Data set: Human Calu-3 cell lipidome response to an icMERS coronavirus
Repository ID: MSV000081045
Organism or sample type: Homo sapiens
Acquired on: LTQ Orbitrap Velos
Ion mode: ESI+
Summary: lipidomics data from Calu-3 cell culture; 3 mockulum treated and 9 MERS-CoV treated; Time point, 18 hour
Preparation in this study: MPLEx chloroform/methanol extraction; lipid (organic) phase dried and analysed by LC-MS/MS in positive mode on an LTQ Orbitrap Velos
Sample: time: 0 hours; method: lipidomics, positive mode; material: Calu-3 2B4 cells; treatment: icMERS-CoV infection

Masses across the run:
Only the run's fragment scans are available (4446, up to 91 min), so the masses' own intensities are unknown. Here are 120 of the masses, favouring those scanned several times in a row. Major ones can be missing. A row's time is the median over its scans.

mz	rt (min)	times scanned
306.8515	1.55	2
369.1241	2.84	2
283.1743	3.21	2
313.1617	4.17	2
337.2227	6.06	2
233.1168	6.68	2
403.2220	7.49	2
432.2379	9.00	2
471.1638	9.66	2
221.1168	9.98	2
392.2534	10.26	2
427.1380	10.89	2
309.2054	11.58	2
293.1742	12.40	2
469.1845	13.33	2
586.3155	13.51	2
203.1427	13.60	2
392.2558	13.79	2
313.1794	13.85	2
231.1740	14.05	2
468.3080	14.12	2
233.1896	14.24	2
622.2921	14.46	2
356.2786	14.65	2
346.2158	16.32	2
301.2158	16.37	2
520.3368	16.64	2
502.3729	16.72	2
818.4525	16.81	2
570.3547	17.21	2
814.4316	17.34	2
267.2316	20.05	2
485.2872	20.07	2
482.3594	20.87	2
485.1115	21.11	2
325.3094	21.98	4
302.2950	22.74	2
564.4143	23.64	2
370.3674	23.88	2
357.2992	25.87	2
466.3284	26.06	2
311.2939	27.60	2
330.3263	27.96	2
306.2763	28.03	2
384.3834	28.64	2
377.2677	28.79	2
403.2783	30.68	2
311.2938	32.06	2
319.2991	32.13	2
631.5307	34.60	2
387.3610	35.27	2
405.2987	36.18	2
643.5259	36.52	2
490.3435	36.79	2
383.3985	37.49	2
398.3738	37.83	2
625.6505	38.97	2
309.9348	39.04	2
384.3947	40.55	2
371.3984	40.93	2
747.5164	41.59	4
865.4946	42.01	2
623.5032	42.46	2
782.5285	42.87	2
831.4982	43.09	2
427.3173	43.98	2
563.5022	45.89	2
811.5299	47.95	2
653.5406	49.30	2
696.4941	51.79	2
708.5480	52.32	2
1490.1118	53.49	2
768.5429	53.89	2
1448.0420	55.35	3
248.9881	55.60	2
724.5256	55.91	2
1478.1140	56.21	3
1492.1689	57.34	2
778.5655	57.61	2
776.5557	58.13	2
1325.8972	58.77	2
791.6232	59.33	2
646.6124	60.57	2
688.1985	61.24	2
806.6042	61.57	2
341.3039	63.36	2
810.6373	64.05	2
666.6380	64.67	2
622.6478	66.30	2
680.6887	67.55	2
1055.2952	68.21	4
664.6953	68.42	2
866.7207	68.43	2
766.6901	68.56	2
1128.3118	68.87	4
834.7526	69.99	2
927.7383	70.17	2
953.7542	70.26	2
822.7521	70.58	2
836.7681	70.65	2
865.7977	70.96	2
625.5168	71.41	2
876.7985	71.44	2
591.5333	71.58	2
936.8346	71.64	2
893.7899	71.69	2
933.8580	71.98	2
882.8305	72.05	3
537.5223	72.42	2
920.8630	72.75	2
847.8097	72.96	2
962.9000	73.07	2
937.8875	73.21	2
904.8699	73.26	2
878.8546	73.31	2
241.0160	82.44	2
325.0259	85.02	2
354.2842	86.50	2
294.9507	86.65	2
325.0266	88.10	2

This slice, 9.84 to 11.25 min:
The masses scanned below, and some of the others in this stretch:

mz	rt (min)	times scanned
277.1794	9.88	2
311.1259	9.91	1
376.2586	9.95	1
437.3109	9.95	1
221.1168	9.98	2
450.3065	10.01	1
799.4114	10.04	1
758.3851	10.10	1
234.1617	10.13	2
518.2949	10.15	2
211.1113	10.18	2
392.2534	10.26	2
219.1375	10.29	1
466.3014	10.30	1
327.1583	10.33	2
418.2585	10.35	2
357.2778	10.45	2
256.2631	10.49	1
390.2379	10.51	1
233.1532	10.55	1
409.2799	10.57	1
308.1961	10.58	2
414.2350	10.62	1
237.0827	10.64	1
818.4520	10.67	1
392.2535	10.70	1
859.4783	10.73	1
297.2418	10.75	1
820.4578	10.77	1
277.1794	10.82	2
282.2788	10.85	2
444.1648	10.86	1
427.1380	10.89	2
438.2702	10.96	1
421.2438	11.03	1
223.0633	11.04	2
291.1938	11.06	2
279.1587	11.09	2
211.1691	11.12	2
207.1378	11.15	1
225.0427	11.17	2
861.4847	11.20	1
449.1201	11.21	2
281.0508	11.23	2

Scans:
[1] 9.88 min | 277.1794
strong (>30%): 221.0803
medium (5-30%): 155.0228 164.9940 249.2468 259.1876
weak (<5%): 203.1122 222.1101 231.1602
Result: Ion formula C17H25O3+; adduct and structure open. A better scan would help confirm this. Some main peaks are unassigned, so the spectrum may be mixed.

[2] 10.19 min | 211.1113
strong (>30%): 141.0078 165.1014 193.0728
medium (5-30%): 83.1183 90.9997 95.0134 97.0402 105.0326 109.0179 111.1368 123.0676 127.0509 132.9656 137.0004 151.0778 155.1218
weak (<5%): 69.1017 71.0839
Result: Ion formula C15H15O+; adduct and structure open. A better scan would help confirm this. Some main peaks are unassigned, so the spectrum may be mixed.

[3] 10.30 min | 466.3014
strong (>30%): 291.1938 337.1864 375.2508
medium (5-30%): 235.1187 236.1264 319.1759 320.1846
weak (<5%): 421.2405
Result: No confident match or formula.

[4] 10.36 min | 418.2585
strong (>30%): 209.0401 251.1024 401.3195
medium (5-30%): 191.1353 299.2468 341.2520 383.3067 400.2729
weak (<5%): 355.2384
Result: Ion formula C24H36NO5+; adduct and structure open. A better scan would help confirm this. Some main peaks are unassigned, so the spectrum may be mixed.

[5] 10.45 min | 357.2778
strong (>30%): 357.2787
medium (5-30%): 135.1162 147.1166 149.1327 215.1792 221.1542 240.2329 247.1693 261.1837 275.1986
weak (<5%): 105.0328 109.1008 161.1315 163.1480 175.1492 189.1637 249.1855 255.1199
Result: Ion formula C24H37O2+; adduct and structure open. Confidence 1.00.
Fragment ions: 105.0328 C7H5O+; 109.1008 C8H13+; 135.1162 C10H15+; 147.1166 C11H15+; 149.1327 C11H17+; 161.1315 C12H17+; 163.1480 C12H19+; 189.1637 C14H21+; 215.1792 C16H23+; 221.1542 C14H21O2+; 247.1693 C16H23O2+; 249.1855 C16H25O2+; 261.1837 C17H25O2+ loss of C7H12; 357.2787 precursor

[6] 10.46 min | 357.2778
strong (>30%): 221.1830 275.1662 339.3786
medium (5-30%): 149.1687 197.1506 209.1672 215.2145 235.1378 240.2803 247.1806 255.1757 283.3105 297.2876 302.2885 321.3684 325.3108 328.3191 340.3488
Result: Ion formula C24H37O2+; adduct and structure open. A better scan would help confirm this. Some main peaks are unassigned, so the spectrum may be mixed.

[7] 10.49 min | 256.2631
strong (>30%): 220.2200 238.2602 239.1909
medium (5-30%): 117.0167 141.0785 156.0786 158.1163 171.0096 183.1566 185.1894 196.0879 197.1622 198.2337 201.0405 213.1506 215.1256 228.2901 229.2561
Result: Best ion formula, uncertain: C16H34NO+. A better scan would help confirm this.

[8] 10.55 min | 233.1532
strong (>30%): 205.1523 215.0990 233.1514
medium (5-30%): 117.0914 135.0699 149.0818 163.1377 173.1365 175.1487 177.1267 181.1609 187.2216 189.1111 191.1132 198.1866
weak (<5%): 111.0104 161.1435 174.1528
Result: Small ions: 117.0914 C6H13O2+.

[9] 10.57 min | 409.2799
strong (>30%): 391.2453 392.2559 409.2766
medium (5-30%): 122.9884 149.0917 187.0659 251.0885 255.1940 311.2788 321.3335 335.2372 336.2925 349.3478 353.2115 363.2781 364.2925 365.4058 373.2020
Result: Best ion formula, uncertain: C21H37N4O4+. This ion alone may not settle the call.

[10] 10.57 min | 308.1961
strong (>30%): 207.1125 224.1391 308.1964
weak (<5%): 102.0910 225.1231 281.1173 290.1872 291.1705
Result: C16H26N3O3+; most likely C16H25N3O3 as [M+H]+. No structure assigned. Confidence 0.98.
Fragment ions: 102.0910 C5H12NO+; 207.1125 C11H15N2O2+; 224.1391 C11H18N3O2+ loss of C5H8O; 308.1964 precursor

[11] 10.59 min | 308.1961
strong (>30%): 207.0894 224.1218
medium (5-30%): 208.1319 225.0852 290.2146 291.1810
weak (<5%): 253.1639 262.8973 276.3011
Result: Best ion formula, uncertain: C16H26N3O3+.

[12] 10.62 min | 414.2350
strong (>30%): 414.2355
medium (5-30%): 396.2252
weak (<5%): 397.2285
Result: C21H33N3NaO4+; most likely C21H33N3O4 as [M+Na]+. No structure assigned. Confidence 0.92. Likely class: Benzene and substituted derivatives. This ion alone may not settle the call.
Fragment ions: 396.2252 C21H31N3NaO3+ loss of H2O; 414.2355 precursor

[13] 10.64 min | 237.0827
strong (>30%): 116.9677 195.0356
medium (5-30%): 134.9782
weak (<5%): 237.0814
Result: Reads as inorganic or metal-containing ion. Confidence 0.93.

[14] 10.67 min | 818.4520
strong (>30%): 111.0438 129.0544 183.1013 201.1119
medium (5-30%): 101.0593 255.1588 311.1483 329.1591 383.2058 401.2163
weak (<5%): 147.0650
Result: [M+NH4]+ of C40H64O16; best candidate, uncertain: O=C1CCCCC(=O)OCCCCOC(=O)CCCCC(=O)OCCCCOC(=O)CCCCC(=O)OCCCCOC(=O)CCCCC(=O)OCCCCO1. Confidence 0.61.
Fragment ions: 101.0593 C5H9O2+; 111.0438 C6H7O2+; 129.0544 C6H9O3+; 147.0650 C6H11O4+; 183.1013 C10H15O3+; 201.1119 C10H17O4+; 255.1588 C14H23O4+; 311.1483 C16H23O6+; 329.1591 C16H25O7+; 383.2058 C20H31O7+; 401.2163 C20H33O8+
Possible structures for C40H64O16 [M+NH4]+ (probability): 61% O=C1CCCCC(=O)OCCCCOC(=O)CCCCC(=O)OCCCCOC(=O)CCCCC(=O)OCCCCOC(=O)CCCCC(=O)OCCCCO1; 39% other

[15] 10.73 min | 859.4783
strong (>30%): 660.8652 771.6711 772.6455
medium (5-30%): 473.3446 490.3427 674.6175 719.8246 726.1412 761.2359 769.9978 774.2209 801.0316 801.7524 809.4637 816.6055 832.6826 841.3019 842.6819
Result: Best ion formula, uncertain: C42H71N2O16+. This ion alone may not settle the call. Some main peaks are unassigned, so the spectrum may be mixed.

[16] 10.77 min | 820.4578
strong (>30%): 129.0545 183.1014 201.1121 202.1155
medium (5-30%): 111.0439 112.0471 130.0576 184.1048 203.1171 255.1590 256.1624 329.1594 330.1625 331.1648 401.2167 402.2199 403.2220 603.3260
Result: Best ion formula, uncertain: C40H68NO16+. The selected precursor is its M+2 isotope peak. Confidence 0.63.

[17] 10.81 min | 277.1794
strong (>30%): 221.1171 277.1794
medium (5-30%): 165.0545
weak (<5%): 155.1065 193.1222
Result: Ion formula C17H25O3+; adduct and structure open. Confidence 1.00.
Fragment ions: 165.0545 C9H9O3+; 193.1222 C12H17O2+ loss of C5H8O; 221.1171 C13H17O3+ loss of C4H8; 277.1794 precursor

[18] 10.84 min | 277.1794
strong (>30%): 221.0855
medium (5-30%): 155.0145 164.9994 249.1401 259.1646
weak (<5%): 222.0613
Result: Ion formula C17H25O3+; adduct and structure open. A better scan would help confirm this. Some main peaks are unassigned, so the spectrum may be mixed.

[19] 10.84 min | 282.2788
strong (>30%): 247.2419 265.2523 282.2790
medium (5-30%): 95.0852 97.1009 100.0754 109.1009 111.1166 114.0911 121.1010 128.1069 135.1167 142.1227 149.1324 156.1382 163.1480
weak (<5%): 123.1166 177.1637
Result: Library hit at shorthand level: FA 18:1 amide | C18H35NO | [M+H]+. Class: fatty acid amide.
Fragment ions: 95.0852 C7H11+; 97.1009 C7H13+; 100.0754 C5H10NO+; 109.1009 C8H13+; 111.1166 C8H15+; 114.0911 C6H12NO+; 121.1010 C9H13+; 123.1166 C9H15+; 128.1069 C7H14NO+; 135.1167 C10H15+; 142.1227 C8H16NO+; 149.1324 C11H17+; 156.1382 C9H18NO+; 247.2419 C18H31+ loss of H2O + NH3; 265.2523 C18H33O+ loss of NH3; 282.2790 precursor

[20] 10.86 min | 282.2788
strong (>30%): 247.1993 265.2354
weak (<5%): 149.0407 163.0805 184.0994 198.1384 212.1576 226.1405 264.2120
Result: Best ion formula, uncertain: C18H36NO+. Some main peaks are unassigned, so the spectrum may be mixed.

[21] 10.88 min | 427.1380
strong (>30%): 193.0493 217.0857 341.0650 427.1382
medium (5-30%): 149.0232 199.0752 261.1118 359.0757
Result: Best ion formula, uncertain: C23H23O8+. Confidence 0.82.
Fragment ions: 149.0232 C8H5O3+; 193.0493 C10H9O4+; 199.0752 C13H11O2+; 217.0857 C13H13O3+; 261.1118 C15H17O4+; 341.0650 C18H13O7+ loss of C5H10O; 359.0757 C18H15O8+ loss of C5H8; 427.1382 precursor

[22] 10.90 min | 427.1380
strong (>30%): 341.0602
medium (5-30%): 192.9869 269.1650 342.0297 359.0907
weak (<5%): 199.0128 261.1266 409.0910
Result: Best ion formula, uncertain: C23H23O8+. A better scan would help confirm this. Some main peaks are unassigned, so the spectrum may be mixed.

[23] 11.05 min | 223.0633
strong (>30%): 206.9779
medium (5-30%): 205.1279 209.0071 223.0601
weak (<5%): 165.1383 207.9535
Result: Reads as siloxane background ion. A better scan would help confirm this. Confidence 0.93.

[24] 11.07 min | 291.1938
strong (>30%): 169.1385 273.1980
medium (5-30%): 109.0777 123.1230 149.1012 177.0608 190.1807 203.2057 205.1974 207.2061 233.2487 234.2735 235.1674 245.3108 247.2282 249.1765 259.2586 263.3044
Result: Best ion formula, uncertain: C18H27O3+. A better scan would help confirm this. Some main peaks are unassigned, so the spectrum may be mixed.

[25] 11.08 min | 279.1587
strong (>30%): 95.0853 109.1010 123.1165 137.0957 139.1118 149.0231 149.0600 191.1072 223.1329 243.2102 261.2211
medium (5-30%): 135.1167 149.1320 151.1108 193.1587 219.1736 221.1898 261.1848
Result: C16H23O4+; most likely C16H22O4 as [M+H]+. No structure assigned. Confidence 0.96. Likely class: Benzene and substituted derivatives.
Fragment ions: 95.0853 C7H11+; 109.1010 C8H13+; 123.1165 C9H15+; 135.1167 C10H15+; 137.0957 C9H13O+; 139.1118 C9H15O+; 149.0231 C8H5O3+; 149.0600 C9H9O2+; 149.1320 C11H17+; 151.1108 C10H15O+; 191.1072 C12H15O2+ loss of C4H8O2; 193.1587 C13H21O+ loss of C3H2O3; 223.1329 C13H19O3+ loss of C3H4O
Possible structures for C16H22O4 [M+H]+ (probability): 19% Dibutyl phthalate, CCCCOC(=O)c1ccccc1C(=O)OCCCC; 12% Diisobutyl phthalate, CC(C)COC(=O)c1ccccc1C(=O)OCC(C)C; 69% other

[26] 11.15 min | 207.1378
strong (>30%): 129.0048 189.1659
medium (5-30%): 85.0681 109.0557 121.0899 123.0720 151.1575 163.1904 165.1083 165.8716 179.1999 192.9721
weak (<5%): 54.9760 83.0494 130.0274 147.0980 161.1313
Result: Ion formula C13H19O2+; adduct and structure open. A better scan would help confirm this. Some main peaks are unassigned, so the spectrum may be mixed.

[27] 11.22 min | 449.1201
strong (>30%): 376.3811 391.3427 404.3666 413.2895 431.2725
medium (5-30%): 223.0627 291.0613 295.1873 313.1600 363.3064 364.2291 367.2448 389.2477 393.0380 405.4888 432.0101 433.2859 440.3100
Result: Best ion formula, uncertain: C23H22NaO8+. This ion alone may not settle the call.

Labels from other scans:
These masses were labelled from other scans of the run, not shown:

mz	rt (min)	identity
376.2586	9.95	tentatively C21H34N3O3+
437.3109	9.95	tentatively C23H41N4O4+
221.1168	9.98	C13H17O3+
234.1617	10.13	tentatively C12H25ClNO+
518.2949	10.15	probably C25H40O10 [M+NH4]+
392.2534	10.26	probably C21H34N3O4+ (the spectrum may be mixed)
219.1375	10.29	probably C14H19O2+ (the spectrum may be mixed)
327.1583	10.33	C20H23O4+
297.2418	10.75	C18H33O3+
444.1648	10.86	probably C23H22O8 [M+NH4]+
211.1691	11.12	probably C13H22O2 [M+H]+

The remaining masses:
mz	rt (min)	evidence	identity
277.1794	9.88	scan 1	probably C17H25O3+ (the spectrum may be mixed)
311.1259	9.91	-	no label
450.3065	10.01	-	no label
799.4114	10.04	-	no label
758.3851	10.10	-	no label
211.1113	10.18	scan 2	probably C15H15O+ (the spectrum may be mixed)
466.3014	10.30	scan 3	no label
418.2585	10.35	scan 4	probably C24H36NO5+ (the spectrum may be mixed)
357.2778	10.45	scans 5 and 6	C24H37O2+
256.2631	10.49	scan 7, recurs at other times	tentatively C16H34NO+ (perhaps background, or a peak's tail)
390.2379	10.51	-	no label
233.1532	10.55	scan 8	no label
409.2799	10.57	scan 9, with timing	probably [M+NH4]+ of the molecule that gives 414.2350 (C21H33N3O4)
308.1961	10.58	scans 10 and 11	probably C16H25N3O3 [M+H]+
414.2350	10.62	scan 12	probably C21H33N3O4 [M+Na]+
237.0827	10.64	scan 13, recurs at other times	probably an inorganic or metal-containing ion (perhaps background, or a peak's tail)
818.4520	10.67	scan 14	tentatively O=C1CCCCC(=O)OCCCCOC(=O)CCCCC(=O)OCCCCOC(=O)CCCCC(=O)OCCCCOC(=O)CCCCC(=O)OCCCCO1, C40H64O16 [M+NH4]+, usually a lab contaminant
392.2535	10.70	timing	probably [M+H]+ of the molecule that gives 414.2350 (C21H33N3O4)
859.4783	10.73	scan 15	tentatively C42H71N2O16+ (the spectrum may be mixed)
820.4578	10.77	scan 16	perhaps an isotope peak of C40H68NO16+
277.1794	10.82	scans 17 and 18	C17H25O3+
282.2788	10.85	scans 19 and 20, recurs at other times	putatively FA 18:1 amide, C18H35NO [M+H]+, usually a lab contaminant (perhaps background, or a peak's tail)
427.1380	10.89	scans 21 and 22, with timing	probably [M+H]+ of the molecule that gives 444.1648 (C23H22O8)
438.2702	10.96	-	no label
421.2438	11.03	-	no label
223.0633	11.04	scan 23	probably a siloxane background ion
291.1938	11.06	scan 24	tentatively C18H27O3+ (the spectrum may be mixed)
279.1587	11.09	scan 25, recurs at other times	probably C16H22O4 [M+H]+ (perhaps background, or a peak's tail)
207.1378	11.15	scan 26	probably C13H19O2+ (the spectrum may be mixed)
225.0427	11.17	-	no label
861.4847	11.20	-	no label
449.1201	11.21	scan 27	tentatively C23H22NaO8+
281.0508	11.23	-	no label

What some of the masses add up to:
- At 10.62 min, 3 masses probably come from one molecule, C21H33N3O4: 414.2350 [M+Na]+, 392.2535 [M+H]+ and 409.2799 [M+NH4]+.
- At 10.86 min, 2 masses probably come from one molecule, C23H22O8: 444.1648 [M+NH4]+ and 427.1380 [M+H]+.